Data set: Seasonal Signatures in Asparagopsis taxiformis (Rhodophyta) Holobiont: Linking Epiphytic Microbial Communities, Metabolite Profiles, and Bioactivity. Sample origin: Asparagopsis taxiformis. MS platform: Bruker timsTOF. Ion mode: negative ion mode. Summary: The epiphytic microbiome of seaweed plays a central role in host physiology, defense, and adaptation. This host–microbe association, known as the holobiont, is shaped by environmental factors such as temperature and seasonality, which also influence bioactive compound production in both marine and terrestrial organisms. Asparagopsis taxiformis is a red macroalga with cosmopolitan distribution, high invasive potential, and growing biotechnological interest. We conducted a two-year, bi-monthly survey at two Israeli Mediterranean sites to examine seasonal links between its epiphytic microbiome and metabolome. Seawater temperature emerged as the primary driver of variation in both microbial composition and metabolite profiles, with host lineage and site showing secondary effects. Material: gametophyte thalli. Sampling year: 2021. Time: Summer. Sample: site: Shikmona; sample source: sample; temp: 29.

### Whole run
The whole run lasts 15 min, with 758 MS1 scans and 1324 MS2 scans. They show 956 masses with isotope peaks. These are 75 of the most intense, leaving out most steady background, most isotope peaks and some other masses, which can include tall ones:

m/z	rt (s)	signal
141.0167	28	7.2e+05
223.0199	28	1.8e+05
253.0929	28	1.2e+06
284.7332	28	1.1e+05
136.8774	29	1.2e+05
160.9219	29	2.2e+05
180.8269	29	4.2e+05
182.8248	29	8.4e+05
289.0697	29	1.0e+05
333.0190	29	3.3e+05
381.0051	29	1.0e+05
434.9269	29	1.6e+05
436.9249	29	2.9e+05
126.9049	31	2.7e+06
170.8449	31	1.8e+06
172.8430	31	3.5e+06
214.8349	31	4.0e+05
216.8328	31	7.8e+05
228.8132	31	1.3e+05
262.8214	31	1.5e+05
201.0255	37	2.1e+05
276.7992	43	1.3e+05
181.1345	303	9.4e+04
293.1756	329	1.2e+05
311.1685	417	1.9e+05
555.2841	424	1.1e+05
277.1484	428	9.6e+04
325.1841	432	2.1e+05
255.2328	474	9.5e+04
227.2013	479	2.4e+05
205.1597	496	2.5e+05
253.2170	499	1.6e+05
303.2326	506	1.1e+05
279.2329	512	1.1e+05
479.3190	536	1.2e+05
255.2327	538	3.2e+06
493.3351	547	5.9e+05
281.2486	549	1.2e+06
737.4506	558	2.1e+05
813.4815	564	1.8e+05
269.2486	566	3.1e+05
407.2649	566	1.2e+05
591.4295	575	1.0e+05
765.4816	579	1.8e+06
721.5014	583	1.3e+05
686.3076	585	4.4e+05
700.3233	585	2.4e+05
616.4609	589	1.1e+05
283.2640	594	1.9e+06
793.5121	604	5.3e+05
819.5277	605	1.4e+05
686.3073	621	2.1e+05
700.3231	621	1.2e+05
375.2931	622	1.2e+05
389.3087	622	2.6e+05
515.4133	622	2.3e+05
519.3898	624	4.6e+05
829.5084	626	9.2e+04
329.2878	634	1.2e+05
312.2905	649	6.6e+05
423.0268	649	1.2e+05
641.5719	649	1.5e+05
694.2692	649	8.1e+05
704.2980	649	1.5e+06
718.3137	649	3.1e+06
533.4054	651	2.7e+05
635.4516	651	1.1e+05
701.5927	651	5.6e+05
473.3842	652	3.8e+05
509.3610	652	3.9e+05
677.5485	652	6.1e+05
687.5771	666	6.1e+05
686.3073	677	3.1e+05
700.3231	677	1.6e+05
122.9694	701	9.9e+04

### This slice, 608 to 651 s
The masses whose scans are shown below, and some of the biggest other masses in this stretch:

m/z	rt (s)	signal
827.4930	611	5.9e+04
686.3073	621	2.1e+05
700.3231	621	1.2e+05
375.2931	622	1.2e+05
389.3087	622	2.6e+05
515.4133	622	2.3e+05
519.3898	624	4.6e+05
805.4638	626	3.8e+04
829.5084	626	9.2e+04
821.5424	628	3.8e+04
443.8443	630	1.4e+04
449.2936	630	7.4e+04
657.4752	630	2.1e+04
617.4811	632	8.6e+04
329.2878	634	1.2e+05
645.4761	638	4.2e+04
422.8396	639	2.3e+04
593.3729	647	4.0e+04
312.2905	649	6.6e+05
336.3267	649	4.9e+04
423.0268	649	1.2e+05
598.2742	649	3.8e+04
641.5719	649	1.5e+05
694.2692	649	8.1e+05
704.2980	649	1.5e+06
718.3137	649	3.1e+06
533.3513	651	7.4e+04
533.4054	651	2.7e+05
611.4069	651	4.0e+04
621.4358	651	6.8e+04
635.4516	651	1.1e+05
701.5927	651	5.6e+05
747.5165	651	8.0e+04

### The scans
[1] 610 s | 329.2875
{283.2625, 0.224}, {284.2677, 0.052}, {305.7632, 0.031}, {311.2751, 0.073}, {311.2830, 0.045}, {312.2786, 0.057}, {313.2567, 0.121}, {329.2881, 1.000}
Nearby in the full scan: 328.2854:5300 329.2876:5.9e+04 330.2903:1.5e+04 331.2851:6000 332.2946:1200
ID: Tentative composition C20H41OS-. A better scan would help confirm this.

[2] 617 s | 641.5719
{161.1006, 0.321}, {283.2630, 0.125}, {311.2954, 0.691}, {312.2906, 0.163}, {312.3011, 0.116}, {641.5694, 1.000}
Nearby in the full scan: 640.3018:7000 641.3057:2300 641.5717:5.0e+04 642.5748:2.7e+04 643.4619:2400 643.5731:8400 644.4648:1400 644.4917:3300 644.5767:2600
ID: Composition C39H77O6-; not identified further. A better scan would help confirm this.

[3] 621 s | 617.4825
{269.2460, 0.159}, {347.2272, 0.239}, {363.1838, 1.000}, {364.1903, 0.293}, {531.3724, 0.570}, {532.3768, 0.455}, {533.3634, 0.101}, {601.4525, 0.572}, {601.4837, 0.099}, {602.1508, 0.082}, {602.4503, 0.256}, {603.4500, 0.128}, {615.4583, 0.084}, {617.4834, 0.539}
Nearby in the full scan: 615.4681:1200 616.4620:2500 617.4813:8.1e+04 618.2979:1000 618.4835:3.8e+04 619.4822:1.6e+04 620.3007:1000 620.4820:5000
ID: Candidate ion formulas, none certain: C35H69O6S- 0.09. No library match.

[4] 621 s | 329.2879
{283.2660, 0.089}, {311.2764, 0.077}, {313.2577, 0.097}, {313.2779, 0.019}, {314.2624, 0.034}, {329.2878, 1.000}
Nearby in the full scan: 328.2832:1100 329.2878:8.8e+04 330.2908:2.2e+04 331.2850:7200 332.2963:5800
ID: Tentative composition C20H41OS-. A better scan would help confirm this.

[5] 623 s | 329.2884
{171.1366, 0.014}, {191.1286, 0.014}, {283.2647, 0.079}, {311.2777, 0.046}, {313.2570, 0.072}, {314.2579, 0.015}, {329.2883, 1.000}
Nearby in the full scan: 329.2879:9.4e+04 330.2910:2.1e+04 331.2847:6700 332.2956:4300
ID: Tentative composition C20H41OS-. A better scan would help confirm this.

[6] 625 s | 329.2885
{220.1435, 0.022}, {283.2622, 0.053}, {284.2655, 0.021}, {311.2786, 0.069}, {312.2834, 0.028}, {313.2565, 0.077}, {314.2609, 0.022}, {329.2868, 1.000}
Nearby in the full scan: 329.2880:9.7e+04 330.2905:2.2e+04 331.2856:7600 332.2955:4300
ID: Tentative composition C20H41OS-. A better scan would help confirm this. (p = 0.70).
Annotated peaks: 311.2786 = C20H39S- (loss of H2O); 313.2565 = C19H37OS- (loss of CH4); 329.2868 = C20H41OS- precursor

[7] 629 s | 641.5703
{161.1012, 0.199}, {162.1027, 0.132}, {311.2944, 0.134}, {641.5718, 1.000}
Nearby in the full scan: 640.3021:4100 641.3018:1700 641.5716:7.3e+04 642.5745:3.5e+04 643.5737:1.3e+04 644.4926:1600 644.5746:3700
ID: Tentative composition C39H77O6-. A better scan would help confirm this.

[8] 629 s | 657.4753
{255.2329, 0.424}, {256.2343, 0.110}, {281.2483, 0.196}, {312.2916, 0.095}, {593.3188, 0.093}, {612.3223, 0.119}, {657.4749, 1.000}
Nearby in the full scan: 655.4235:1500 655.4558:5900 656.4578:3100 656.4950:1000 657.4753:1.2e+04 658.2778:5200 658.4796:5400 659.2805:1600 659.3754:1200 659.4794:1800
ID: Tentative composition C40H65O7-. A better scan would help confirm this. (p = 0.70).
Annotated peaks: 255.2329 = C16H31O2-; 281.2483 = C18H33O2-; 657.4749 = C40H65O7- precursor

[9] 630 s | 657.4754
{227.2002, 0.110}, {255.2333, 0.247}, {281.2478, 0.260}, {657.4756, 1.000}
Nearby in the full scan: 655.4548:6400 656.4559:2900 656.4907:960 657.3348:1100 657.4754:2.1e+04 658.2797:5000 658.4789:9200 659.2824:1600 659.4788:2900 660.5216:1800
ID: Tentative composition C40H65O7-. (p = 0.71).
Annotated peaks: 255.2333 = C16H31O2-; 281.2478 = C18H33O2-; 657.4756 = C40H65O7- precursor

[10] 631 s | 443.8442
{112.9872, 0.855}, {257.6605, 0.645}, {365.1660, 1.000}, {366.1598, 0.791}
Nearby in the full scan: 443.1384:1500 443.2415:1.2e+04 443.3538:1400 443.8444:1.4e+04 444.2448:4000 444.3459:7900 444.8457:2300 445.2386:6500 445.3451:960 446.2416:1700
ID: Reads as multiply charged ion. This ion alone may not settle the call. (p = 0.90) The spectrum may be mixed.

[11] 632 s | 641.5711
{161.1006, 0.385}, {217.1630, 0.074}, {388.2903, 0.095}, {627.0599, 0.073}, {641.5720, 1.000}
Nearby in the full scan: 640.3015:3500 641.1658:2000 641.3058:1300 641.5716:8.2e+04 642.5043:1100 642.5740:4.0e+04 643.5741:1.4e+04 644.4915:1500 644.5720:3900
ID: Tentative composition C39H77O6-. A better scan would help confirm this.

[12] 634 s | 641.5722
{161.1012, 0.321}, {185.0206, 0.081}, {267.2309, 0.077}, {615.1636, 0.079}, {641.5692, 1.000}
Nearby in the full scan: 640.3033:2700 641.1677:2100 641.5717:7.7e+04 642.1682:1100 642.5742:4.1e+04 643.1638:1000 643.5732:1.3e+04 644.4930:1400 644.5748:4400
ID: Tentative composition C39H77O6-. A better scan would help confirm this.

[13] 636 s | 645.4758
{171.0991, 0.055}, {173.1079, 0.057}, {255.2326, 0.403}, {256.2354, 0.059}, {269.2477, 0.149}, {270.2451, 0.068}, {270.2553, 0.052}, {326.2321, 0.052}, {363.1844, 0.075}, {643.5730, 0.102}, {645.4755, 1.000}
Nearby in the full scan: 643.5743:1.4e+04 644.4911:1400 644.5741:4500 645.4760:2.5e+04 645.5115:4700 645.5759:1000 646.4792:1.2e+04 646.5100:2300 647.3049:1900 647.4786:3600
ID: Tentative composition C36H69O7S-. A better scan would help confirm this. (p = 0.69).
Annotated peaks: 255.2326 = C16H31O2-; 269.2477 = C17H33O2-; 363.1844 = C17H31O6S-; 645.4755 = C36H69O7S- precursor

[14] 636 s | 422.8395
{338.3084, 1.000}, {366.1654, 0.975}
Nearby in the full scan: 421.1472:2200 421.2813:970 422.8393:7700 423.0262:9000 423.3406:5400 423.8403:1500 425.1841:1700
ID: Reads as multiply charged ion. This ion alone may not settle the call. (p = 0.90) The spectrum may be mixed.

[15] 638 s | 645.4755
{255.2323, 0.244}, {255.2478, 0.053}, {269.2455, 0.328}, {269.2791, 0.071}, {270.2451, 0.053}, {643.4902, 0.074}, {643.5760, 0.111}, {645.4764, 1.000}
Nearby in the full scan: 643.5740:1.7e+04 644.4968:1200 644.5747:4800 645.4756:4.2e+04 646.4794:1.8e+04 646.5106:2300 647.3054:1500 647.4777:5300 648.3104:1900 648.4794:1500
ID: Tentative composition C36H69O7S-. A better scan would help confirm this.

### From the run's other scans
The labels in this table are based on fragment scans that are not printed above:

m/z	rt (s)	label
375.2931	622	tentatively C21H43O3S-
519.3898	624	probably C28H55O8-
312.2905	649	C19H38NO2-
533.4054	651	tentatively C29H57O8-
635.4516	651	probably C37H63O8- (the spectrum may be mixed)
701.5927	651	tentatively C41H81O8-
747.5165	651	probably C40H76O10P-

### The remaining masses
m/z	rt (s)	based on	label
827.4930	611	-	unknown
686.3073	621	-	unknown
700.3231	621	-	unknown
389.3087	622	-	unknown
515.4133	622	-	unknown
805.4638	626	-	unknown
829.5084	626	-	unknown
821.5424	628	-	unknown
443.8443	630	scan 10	probably a multiply charged ion
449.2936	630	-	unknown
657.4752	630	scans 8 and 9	tentatively C40H65O7-
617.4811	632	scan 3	unknown
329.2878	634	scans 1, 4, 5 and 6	tentatively C20H41OS-
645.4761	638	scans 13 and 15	tentatively C36H69O7S-
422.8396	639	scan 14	probably a multiply charged ion
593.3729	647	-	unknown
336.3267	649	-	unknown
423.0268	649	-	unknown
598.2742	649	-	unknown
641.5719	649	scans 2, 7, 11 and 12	probably C39H77O6-
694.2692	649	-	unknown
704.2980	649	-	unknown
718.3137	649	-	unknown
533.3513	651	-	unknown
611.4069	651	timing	probably [M+Cl]- of the molecule that gives 635.4516 (C35H60O6)
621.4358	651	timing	probably [M+HCOO]- of the molecule that gives 635.4516 (C35H60O6)

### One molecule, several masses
- At 651 s, 3 masses probably come from one molecule, C35H60O6: 635.4516 [M+CH3COO]-, 621.4358 [M+HCOO]- and 611.4069 [M+Cl]-.